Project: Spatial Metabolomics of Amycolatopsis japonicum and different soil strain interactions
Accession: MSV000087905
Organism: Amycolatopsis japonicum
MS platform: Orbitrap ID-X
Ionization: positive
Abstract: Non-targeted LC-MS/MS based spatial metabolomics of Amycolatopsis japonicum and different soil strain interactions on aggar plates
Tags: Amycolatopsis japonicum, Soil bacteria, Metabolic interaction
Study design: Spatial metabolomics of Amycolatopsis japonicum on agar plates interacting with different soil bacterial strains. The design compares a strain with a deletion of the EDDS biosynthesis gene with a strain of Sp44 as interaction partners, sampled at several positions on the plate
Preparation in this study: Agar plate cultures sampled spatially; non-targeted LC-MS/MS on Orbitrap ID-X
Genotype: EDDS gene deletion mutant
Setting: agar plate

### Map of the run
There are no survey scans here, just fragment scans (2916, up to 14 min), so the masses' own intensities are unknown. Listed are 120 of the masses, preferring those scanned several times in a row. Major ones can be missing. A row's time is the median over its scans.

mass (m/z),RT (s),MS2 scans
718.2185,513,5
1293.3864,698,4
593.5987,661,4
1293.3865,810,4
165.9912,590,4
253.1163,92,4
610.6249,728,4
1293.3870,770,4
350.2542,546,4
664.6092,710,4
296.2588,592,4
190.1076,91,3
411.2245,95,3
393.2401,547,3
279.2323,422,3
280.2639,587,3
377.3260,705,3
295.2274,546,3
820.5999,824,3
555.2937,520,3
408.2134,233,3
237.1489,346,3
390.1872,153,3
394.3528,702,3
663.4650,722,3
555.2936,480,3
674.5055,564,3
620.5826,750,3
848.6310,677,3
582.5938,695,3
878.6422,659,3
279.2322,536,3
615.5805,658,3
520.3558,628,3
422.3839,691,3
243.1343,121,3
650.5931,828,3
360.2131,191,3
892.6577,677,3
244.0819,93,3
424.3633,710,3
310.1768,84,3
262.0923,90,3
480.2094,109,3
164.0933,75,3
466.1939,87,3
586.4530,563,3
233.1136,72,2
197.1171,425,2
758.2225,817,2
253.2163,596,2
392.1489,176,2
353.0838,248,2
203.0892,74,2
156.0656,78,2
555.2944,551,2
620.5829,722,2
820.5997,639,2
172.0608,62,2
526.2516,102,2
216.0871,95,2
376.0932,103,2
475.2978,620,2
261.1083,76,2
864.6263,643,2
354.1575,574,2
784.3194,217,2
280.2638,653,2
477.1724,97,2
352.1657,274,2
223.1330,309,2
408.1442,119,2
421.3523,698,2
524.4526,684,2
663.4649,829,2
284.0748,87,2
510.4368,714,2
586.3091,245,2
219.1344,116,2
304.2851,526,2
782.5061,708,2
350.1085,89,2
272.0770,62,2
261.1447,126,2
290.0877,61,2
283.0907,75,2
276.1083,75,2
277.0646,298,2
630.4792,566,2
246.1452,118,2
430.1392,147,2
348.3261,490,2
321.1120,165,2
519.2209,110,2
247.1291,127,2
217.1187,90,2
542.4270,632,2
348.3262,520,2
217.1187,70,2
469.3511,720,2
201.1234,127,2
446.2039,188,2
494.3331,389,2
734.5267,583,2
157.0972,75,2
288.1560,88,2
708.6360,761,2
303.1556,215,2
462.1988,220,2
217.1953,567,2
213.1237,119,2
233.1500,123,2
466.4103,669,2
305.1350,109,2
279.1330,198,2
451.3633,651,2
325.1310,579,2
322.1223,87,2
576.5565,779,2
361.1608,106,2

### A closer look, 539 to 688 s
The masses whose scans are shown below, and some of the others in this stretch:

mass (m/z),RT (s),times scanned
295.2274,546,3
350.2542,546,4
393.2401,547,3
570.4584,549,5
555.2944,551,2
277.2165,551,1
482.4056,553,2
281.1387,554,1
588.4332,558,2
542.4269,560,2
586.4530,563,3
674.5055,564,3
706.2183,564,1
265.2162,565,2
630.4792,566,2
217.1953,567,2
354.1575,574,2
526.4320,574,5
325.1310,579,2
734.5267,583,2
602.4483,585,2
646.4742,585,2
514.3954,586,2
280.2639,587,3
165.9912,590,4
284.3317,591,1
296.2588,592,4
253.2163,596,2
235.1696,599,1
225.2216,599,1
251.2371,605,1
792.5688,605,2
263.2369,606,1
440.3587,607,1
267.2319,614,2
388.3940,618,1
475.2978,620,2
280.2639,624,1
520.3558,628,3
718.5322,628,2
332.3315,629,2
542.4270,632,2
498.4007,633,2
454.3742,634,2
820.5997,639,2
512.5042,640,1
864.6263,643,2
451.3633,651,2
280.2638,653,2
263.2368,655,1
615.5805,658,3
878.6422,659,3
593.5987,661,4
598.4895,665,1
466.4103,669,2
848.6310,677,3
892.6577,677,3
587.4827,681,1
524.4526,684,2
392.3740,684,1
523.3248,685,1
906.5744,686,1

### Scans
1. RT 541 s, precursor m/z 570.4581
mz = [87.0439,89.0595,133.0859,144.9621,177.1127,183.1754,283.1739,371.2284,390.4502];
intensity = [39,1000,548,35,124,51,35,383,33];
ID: Likely formula C29H60O9 ([M+NH4]+, ion C29H64NO9+). Estimated probability 0.95. Likely class: Organooxygen compounds.
Peak assignments: 89.0595 C4H9O2+; 133.0859 C6H13O3+; 177.1127 C8H17O4+; 371.2284 C16H35O9+
Ranked candidates for C29H60O9 [M+NH4]+: CCCCCCCCCCCC(C)OCCOCCOCCOCCOCCOCCOCCOCCO (0.26); CCCCCCCCCCCCCOCCOCCOCCOCCOCCOCCOCCOCCO (0.14); CCCCCCCCCCC(CC)OCCOCCOCCOCCOCCOCCOCCOCCO (in silico) (0.04); CCCCCCC(CCCCCC)OCCOCCOCCOCCOCCOCCOCCOCCO (in silico) (0.03); none of these (0.53)

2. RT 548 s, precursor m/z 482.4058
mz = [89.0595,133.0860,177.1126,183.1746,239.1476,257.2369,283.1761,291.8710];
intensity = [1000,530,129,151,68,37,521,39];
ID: Likely formula C25H52O7 ([M+NH4]+, ion C25H56NO7+). Estimated probability 0.92. Likely class: Organooxygen compounds.
Peak assignments: 183.1746 C12H23O+
Ranked candidates for C25H52O7 [M+NH4]+: CCCCCCCCCCCCCOCCOCCOCCOCCOCCOCCO (0.28); CCCCCCCCCCCC(C)OCCOCCOCCOCCOCCOCCO (in silico) (0.06); none of these (0.66)

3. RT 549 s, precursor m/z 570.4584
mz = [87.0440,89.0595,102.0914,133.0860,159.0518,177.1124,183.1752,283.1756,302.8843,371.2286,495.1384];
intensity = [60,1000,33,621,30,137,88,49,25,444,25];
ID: Likely formula C29H60O9 ([M+NH4]+, ion C29H64NO9+). Estimated probability 0.95. Likely class: Organooxygen compounds.
Peak assignments: 87.0440 C4H7O2+; 89.0595 C4H9O2+; 133.0860 C6H13O3+; 177.1124 C8H17O4+; 183.1752 C12H23O+; 283.1756 C12H27O7+; 371.2286 C16H35O9+
Ranked candidates for C29H60O9 [M+NH4]+: CCCCCCCCCCCC(C)OCCOCCOCCOCCOCCOCCOCCOCCO (0.26); CCCCCCCCCCCCCOCCOCCOCCOCCOCCOCCOCCOCCO (0.14); CCCCCCCCCCC(CC)OCCOCCOCCOCCOCCOCCOCCOCCO (in silico) (0.04); CCCCCCC(CCCCCC)OCCOCCOCCOCCOCCOCCOCCOCCO (in silico) (0.03); none of these (0.53)

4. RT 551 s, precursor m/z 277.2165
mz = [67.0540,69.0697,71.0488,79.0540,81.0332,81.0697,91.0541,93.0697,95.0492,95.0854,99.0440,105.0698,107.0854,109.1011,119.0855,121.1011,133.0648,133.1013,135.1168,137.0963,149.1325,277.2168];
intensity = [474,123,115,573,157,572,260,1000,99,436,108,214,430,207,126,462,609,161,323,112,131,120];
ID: Ion formula C18H29O2+; adduct and structure open. Estimated probability 1.00. Likely class: Fatty Acyls.
Peak assignments: 67.0540 C5H7+; 69.0697 C5H9+; 71.0488 C4H7O+; 79.0540 C6H7+; 81.0332 C5H5O+; 81.0697 C6H9+; 91.0541 C7H7+; 93.0697 C7H9+; 95.0492 C6H7O+; 95.0854 C7H11+; 99.0440 C5H7O2+; 105.0698 C8H9+; 107.0854 C8H11+; 109.1011 C8H13+; 119.0855 C9H11+; 121.1011 C9H13+; 133.0648 C9H9O+; 133.1013 C10H13+; 135.1168 C10H15+; 137.0963 C9H13O+; 149.1325 C11H17+; 277.2168 precursor

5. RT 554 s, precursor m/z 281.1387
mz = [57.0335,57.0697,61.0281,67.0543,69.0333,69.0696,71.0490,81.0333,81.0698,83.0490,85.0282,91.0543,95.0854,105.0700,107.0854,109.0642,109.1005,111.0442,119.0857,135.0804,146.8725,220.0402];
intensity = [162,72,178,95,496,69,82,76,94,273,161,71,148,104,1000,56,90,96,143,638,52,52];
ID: Ion formula C15H21O5+; adduct and structure open. Estimated probability 1.00.
Peak assignments: 57.0335 C3H5O+; 57.0697 C4H9+; 61.0281 C2H5O2+; 67.0543 C5H7+; 69.0333 C4H5O+; 69.0696 C5H9+; 71.0490 C4H7O+; 81.0333 C5H5O+; 81.0698 C6H9+; 83.0490 C5H7O+; 85.0282 C4H5O2+; 91.0543 C7H7+; 95.0854 C7H11+; 105.0700 C8H9+; 107.0854 C8H11+; 109.0642 C7H9O+; 109.1005 C8H13+; 111.0442 C6H7O2+; 119.0857 C9H11+; 135.0804 C9H11O+
Ranked candidates for C15H22O6 [M+H-H2O]+: Cc1ccc(C2OC(CO)C(O)C(C(O)CO)O2)cc1C (0.27); Cc1ccc(C2OCC(O)C(C(O)C(O)CO)O2)cc1C (0.09); Cc1ccc(C2OCC(O)C(C(O)C(O)CO)O2)c(C)c1 (0.07); none of these (0.57)

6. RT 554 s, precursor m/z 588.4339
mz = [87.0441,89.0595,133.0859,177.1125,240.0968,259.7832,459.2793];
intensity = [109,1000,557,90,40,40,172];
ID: Likely formula C28H58O11 ([M+NH4]+, ion C28H62NO11+). Estimated probability 0.97. Likely class: Organooxygen compounds.
Peak assignments: 87.0441 C4H7O2+; 89.0595 C4H9O2+; 133.0859 C6H13O3+; 177.1125 C8H17O4+; 459.2793 C20H43O11+
Ranked candidates for C28H58O11 [M+NH4]+: CCCCCCCCOCCOCCOCCOCCOCCOCCOCCOCCOCCOCCO (0.35); CCCCC(CC)COCCOCCOCCOCCOCCOCCOCCOCCOCCOCCO (0.07); none of these (0.58)

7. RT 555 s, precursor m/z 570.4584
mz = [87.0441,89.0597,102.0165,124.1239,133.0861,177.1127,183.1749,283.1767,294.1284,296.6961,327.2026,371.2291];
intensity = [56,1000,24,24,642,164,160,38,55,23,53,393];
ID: Likely formula C29H60O9 ([M+NH4]+, ion C29H64NO9+). Estimated probability 0.95. Likely class: Organooxygen compounds.
Peak assignments: 87.0441 C4H7O2+; 89.0597 C4H9O2+; 133.0861 C6H13O3+; 177.1127 C8H17O4+; 183.1749 C12H23O+
Ranked candidates for C29H60O9 [M+NH4]+: CCCCCCCCCCCC(C)OCCOCCOCCOCCOCCOCCOCCOCCO (0.26); CCCCCCCCCCCCCOCCOCCOCCOCCOCCOCCOCCOCCO (0.14); CCCCCCCCCCC(CC)OCCOCCOCCOCCOCCOCCOCCOCCO (in silico) (0.04); CCCCCCC(CCCCCC)OCCOCCOCCOCCOCCOCCOCCOCCO (in silico) (0.03); none of these (0.53)

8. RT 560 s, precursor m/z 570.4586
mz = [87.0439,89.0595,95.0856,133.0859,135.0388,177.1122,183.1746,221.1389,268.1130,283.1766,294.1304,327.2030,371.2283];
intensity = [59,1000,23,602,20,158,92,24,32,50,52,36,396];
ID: Likely formula C29H60O9 ([M+NH4]+, ion C29H64NO9+). Estimated probability 0.95. Likely class: Organooxygen compounds.
Peak assignments: 87.0439 C4H7O2+; 89.0595 C4H9O2+; 133.0859 C6H13O3+; 177.1122 C8H17O4+; 183.1746 C12H23O+; 371.2283 C16H35O9+
Ranked candidates for C29H60O9 [M+NH4]+: CCCCCCCCCCCC(C)OCCOCCOCCOCCOCCOCCOCCOCCO (0.26); CCCCCCCCCCCCCOCCOCCOCCOCCOCCOCCOCCOCCO (0.14); CCCCCCCCCCC(CC)OCCOCCOCCOCCOCCOCCOCCOCCO (in silico) (0.04); CCCCCCC(CCCCCC)OCCOCCOCCOCCOCCOCCOCCOCCO (in silico) (0.03); none of these (0.53)

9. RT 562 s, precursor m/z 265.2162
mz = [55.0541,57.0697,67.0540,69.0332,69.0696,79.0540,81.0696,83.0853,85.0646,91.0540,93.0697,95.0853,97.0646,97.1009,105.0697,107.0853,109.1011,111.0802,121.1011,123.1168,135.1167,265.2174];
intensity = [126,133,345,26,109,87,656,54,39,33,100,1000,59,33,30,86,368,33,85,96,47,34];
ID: Ion formula C17H29O2+; adduct and structure open. Estimated probability 1.00. Likely class: Fatty Acyls.
Peak assignments: 55.0541 C4H7+; 57.0697 C4H9+; 67.0540 C5H7+; 69.0696 C5H9+; 79.0540 C6H7+; 81.0696 C6H9+; 83.0853 C6H11+; 93.0697 C7H9+; 95.0853 C7H11+; 97.0646 C6H9O+; 107.0853 C8H11+; 109.1011 C8H13+; 121.1011 C9H13+; 123.1168 C9H15+; 135.1167 C10H15+; 265.2174 precursor

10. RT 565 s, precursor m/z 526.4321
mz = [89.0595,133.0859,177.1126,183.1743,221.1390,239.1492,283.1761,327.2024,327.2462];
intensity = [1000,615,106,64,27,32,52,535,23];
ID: Likely formula C27H56O8 ([M+NH4]+, ion C27H60NO8+). Estimated probability 0.99. Likely class: Organooxygen compounds.
Peak assignments: 183.1743 C12H23O+; 327.2024 C14H31O8+
Ranked candidates for C27H56O8 [M+NH4]+: CCCCCCCCCCCCCOCCOCCOCCOCCOCCOCCOCCO (0.19); CCCCCCCCCCCC(C)OCCOCCOCCOCCOCCOCCOCCO (in silico) (0.10); none of these (0.71)

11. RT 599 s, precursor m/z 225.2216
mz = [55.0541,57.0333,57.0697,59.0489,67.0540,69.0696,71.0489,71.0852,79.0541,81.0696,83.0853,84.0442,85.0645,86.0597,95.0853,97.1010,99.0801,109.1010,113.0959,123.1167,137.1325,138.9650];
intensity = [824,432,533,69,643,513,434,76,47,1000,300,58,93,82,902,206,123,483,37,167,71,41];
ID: Ion formula C15H29O+; adduct and structure open. Estimated probability 1.00.
Peak assignments: 55.0541 C4H7+; 57.0333 C3H5O+; 57.0697 C4H9+; 59.0489 C3H7O+; 67.0540 C5H7+; 69.0696 C5H9+; 71.0489 C4H7O+; 71.0852 C5H11+; 79.0541 C6H7+; 81.0696 C6H9+; 83.0853 C6H11+; 85.0645 C5H9O+; 95.0853 C7H11+; 97.1010 C7H13+; 99.0801 C6H11O+; 109.1010 C8H13+; 123.1167 C9H15+; 137.1325 C10H17+ loss of C5H12O

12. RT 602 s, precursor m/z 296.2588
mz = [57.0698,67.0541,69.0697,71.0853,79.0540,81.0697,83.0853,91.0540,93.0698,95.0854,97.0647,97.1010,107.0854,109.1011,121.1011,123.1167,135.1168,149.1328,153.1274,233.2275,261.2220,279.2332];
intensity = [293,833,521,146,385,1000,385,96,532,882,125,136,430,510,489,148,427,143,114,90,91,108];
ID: Ion formula C18H34NO2+; adduct and structure open. Estimated probability 1.00.
Peak assignments: 57.0698 C4H9+; 67.0541 C5H7+; 69.0697 C5H9+; 71.0853 C5H11+; 79.0540 C6H7+; 81.0697 C6H9+; 83.0853 C6H11+; 91.0540 C7H7+; 93.0698 C7H9+; 95.0854 C7H11+; 97.0647 C6H9O+; 97.1010 C7H13+; 107.0854 C8H11+; 109.1011 C8H13+; 121.1011 C9H13+; 123.1167 C9H15+; 135.1168 C10H15+; 149.1328 C11H17+; 153.1274 C10H17O+; 261.2220 C18H29O+ loss of H2O + NH3

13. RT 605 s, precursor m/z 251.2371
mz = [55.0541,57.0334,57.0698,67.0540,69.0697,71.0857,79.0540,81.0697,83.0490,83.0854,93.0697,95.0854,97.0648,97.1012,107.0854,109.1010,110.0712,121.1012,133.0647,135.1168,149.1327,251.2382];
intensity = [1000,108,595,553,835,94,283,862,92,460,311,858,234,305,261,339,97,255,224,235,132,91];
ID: Ion formula C17H31O+; adduct and structure open. Estimated probability 1.00.
Peak assignments: 55.0541 C4H7+; 57.0334 C3H5O+; 57.0698 C4H9+; 67.0540 C5H7+; 69.0697 C5H9+; 71.0857 C5H11+; 79.0540 C6H7+; 81.0697 C6H9+; 83.0490 C5H7O+; 83.0854 C6H11+; 93.0697 C7H9+; 95.0854 C7H11+; 97.0648 C6H9O+; 97.1012 C7H13+; 107.0854 C8H11+; 109.1010 C8H13+; 121.1012 C9H13+; 135.1168 C10H15+; 149.1327 C11H17+; 251.2382 precursor

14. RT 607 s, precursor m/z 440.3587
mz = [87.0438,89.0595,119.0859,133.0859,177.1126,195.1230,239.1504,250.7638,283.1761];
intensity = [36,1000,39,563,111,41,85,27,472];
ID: Likely formula C22H46O7 ([M+NH4]+, ion C22H50NO7+). Estimated probability 0.99. Likely class: Organooxygen compounds.
Peak assignments: 89.0595 C4H9O2+; 133.0859 C6H13O3+; 177.1126 C8H17O4+; 195.1230 C8H19O5+
Ranked candidates for C22H46O7 [M+NH4]+: CCCCCCCCC(C)OCCOCCOCCOCCOCCOCCO (in silico) (0.10); CCCCCC(CCCC)OCCOCCOCCOCCOCCOCCO (0.08); CCCCCCC(CCC)OCCOCCOCCOCCOCCOCCO (0.06); CCCCCCCCCCOCCOCCOCCOCCOCCOCCO (0.04); CCCCCCCC(CC)OCCOCCOCCOCCOCCOCCO (in silico) (0.04); none of these (0.68)

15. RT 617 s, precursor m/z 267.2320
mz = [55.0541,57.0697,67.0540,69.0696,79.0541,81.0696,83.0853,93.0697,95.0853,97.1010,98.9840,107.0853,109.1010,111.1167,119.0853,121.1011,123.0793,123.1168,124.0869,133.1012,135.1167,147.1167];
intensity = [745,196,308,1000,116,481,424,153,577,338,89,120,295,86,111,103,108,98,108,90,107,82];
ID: A weak lead: FA 16:1;O methyl ester, C17H32O3, [M+H-H2O]+. Estimated probability 0.53.
Peak assignments: 55.0541 C4H7+; 57.0697 C4H9+; 67.0540 C5H7+; 69.0696 C5H9+; 79.0541 C6H7+; 81.0696 C6H9+; 83.0853 C6H11+; 93.0697 C7H9+; 95.0853 C7H11+; 97.1010 C7H13+; 107.0853 C8H11+; 109.1010 C8H13+; 111.1167 C8H15+; 119.0853 C9H11+; 121.1011 C9H13+; 123.1168 C9H15+; 133.1012 C10H13+; 135.1167 C10H15+

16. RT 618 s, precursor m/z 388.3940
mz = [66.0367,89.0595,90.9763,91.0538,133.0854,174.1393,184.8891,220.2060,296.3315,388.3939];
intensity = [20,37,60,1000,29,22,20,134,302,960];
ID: [M]+ of C27H50N: N-Benzyldimethylstearyl ammonium, CCCCCCCCCCCCCCCCCC[N+](C)(C)Cc1ccccc1, or an isomer much like it. Estimated probability 0.97. Likely class: Benzene and substituted derivatives.
Peak assignments: 91.0538 C7H7+; 220.2060 C15H26N+; 296.3315 C20H42N+ loss of C7H8; 388.3939 precursor

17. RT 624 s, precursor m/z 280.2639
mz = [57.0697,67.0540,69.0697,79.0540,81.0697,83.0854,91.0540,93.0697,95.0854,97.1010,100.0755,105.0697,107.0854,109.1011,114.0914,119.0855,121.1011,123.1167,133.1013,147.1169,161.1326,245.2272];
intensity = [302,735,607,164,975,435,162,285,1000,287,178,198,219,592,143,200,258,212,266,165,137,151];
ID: Ion formula C18H34NO+; adduct and structure open. Estimated probability 1.00. Likely class: Fatty Acyls.
Peak assignments: 57.0697 C4H9+; 67.0540 C5H7+; 69.0697 C5H9+; 79.0540 C6H7+; 81.0697 C6H9+; 83.0854 C6H11+; 91.0540 C7H7+; 93.0697 C7H9+; 95.0854 C7H11+; 97.1010 C7H13+; 100.0755 C5H10NO+; 105.0697 C8H9+; 107.0854 C8H11+; 109.1011 C8H13+; 114.0914 C6H12NO+; 119.0855 C9H11+; 121.1011 C9H13+; 123.1167 C9H15+; 133.1013 C10H13+; 147.1169 C11H15+

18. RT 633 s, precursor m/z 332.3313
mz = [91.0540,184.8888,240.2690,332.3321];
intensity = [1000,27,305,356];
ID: [M]+ of C23H42N; a weak lead is Benzyl-dimethyl-tetradecylammonium, CCCCCCCCCCCCCC[N+](C)(C)Cc1ccccc1 or something close to it. Estimated probability 0.60. Likely class: Benzene and substituted derivatives.
Peak assignments: 91.0540 C7H7+; 240.2690 C16H34N+ loss of C7H8; 332.3321 precursor

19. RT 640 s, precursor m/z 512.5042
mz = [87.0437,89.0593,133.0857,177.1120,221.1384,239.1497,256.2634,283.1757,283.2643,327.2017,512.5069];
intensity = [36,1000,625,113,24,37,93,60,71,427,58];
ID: Ion formula C32H66NO3+; adduct and structure open. Estimated probability 0.95.
Peak assignments: 256.2634 C16H34NO+; 512.5069 precursor

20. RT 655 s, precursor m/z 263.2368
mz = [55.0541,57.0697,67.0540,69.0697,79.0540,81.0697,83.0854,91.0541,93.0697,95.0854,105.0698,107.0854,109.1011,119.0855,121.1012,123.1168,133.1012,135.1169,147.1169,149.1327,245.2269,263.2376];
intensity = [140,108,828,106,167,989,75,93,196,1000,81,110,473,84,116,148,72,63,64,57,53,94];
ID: Ion formula C18H31O+; adduct and structure open. Estimated probability 1.00. Likely class: Fatty Acyls.
Peak assignments: 55.0541 C4H7+; 57.0697 C4H9+; 67.0540 C5H7+; 69.0697 C5H9+; 79.0540 C6H7+; 81.0697 C6H9+; 83.0854 C6H11+; 91.0541 C7H7+; 93.0697 C7H9+; 95.0854 C7H11+; 105.0698 C8H9+; 107.0854 C8H11+; 109.1011 C8H13+; 119.0855 C9H11+; 121.1012 C9H13+; 123.1168 C9H15+; 133.1012 C10H13+; 135.1169 C10H15+; 147.1169 C11H15+; 149.1327 C11H17+; 245.2269 C18H29+ loss of H2O; 263.2376 precursor

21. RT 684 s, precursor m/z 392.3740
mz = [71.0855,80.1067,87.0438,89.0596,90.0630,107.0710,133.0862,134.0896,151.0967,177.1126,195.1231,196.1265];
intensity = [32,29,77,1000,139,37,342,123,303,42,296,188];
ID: Likely formula C22H46O4 ([M+NH4]+, ion C22H50NO4+). Estimated probability 0.94. Likely class: Organooxygen compounds.
Peak assignments: 87.0438 C4H7O2+; 151.0967 C6H15O4+
Ranked candidates for C22H46O4 [M+NH4]+: 2-[2-(2-hexadecoxyethoxy)ethoxy]ethanol, CCCCCCCCCCCCCCCCOCCOCCOCCO (0.50); none of these (0.50)

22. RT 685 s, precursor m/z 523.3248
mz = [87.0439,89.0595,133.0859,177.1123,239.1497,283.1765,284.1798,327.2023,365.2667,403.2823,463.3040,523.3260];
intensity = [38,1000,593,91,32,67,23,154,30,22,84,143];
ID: Likely formula C27H48O8 ([M+Na]+, ion C27H48NaO8+). Estimated probability 0.87.
Peak assignments: 327.2023 C14H31O8+; 523.3260 precursor
Ranked candidates for C27H48O8 [M+Na]+: 2,3-diacetyloxypropyl 12-acetyloxyoctadecanoate, CCCCCCC(CCCCCCCCCCC(=O)OCC(COC(C)=O)OC(C)=O)OC(C)=O (0.24); 1,3-diacetyloxypropan-2-yl 12-acetyloxyoctadecanoate, CCCCCCC(CCCCCCCCCCC(=O)OC(COC(C)=O)COC(C)=O)OC(C)=O (0.07); 1,3-diacetyloxypropan-2-yl 10-acetyloxyoctadecanoate, CCCCCCCCC(CCCCCCCCC(=O)OC(COC(C)=O)COC(C)=O)OC(C)=O (0.07); 1,3-diacetyloxypropan-2-yl 9-acetyloxyoctadecanoate, CCCCCCCCCC(CCCCCCCC(=O)OC(COC(C)=O)COC(C)=O)OC(C)=O (0.05); 2,3-diacetyloxypropyl 3-acetyloxyoctadecanoate, CCCCCCCCCCCCCCCC(CC(=O)OCC(COC(C)=O)OC(C)=O)OC(C)=O (0.05); none of these (0.52)

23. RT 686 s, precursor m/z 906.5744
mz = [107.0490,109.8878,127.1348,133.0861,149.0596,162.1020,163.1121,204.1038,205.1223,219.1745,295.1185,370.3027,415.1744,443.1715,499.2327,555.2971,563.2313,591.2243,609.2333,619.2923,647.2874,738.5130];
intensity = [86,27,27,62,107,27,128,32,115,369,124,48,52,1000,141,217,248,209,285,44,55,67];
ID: Small ions: 163.1121 C11H15O+, 133.0861 C6H13O3+, 107.0490 C7H7O+. Formula: undetermined. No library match.

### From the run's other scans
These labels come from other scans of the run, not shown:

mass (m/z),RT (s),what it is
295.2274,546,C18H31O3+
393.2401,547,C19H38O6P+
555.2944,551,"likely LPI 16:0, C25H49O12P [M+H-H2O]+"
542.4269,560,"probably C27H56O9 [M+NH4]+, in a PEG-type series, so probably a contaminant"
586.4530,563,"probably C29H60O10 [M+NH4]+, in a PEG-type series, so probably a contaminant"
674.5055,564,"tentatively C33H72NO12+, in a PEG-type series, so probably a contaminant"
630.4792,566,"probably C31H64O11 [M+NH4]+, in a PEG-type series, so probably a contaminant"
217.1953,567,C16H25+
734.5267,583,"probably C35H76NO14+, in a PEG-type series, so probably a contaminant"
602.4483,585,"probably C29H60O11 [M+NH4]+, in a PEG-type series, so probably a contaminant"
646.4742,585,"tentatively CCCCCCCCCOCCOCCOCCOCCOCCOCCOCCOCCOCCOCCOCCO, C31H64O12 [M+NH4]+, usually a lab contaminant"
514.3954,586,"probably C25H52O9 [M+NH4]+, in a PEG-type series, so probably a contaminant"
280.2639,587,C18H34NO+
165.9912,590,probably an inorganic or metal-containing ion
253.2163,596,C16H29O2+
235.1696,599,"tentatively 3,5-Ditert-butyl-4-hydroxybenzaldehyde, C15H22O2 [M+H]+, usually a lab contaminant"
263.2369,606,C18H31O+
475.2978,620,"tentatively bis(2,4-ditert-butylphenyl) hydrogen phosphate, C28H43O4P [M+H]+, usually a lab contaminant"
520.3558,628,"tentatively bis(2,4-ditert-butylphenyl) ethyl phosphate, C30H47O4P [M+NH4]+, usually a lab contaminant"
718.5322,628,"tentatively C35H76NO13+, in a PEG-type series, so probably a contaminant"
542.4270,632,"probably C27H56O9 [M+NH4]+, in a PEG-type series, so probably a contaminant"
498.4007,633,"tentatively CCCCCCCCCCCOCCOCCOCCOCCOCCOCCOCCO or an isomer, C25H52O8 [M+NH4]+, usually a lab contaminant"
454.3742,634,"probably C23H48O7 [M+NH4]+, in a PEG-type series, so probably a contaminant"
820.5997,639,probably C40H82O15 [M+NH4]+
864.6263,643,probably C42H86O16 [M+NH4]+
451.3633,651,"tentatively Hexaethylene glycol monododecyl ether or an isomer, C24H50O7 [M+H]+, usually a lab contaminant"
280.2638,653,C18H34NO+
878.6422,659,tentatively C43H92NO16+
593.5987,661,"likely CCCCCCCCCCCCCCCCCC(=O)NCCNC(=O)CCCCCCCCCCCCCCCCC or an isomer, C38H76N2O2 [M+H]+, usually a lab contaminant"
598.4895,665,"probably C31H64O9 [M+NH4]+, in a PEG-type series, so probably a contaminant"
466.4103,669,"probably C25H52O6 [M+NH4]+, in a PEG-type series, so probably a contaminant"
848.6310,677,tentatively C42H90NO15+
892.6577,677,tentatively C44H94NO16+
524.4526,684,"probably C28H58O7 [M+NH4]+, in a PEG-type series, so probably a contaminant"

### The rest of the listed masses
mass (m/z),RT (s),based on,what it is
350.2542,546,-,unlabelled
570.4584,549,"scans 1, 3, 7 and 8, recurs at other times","probably C29H60O9 [M+NH4]+ (perhaps background, or a peak's tail)"
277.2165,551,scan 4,C18H29O2+
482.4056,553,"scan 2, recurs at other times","probably C25H52O7 [M+NH4]+ (perhaps background, or a peak's tail)"
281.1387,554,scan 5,C15H21O5+
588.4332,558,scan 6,"probably C28H58O11 [M+NH4]+, in a PEG-type series, so probably a contaminant"
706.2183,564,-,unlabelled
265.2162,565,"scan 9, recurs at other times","C17H29O2+ (perhaps background, or a peak's tail)"
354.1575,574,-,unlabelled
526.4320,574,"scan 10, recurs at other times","probably C27H56O8 [M+NH4]+ (perhaps background, or a peak's tail)"
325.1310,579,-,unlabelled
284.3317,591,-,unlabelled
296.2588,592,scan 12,C18H34NO2+
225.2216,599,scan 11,C15H29O+
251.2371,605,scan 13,C17H31O+
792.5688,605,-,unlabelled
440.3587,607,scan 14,probably C22H46O7 [M+NH4]+
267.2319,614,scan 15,"tentatively FA 16:1;O methyl ester, C17H32O3 [M+H-H2O]+"
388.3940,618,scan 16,"N-Benzyldimethylstearyl ammonium or an isomer, C27H50N [M]+, usually a lab contaminant"
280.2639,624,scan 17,C18H34NO+
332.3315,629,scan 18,"tentatively Benzyl-dimethyl-tetradecylammonium or an isomer, C23H42N [M]+, usually a lab contaminant"
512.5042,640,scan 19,C32H66NO3+
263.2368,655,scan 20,C18H31O+
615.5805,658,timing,"probably [M+Na]+ of the molecule that gives 593.5987 (C38H76N2O2), usually a lab contaminant"
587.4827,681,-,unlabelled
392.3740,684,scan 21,"probably C22H46O4 [M+NH4]+, in a PEG-type series, so probably a contaminant"
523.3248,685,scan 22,probably C27H48O8 [M+Na]+
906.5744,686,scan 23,unlabelled

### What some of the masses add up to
- At 661 s, 2 masses probably come from one molecule, likely CCCCCCCCCCCCCCCCCC(=O)NCCNC(=O)CCCCCCCCCCCCCCCCC or an isomer (C38H76N2O2), usually a lab contaminant: 593.5987 [M+H]+ and 615.5805 [M+Na]+.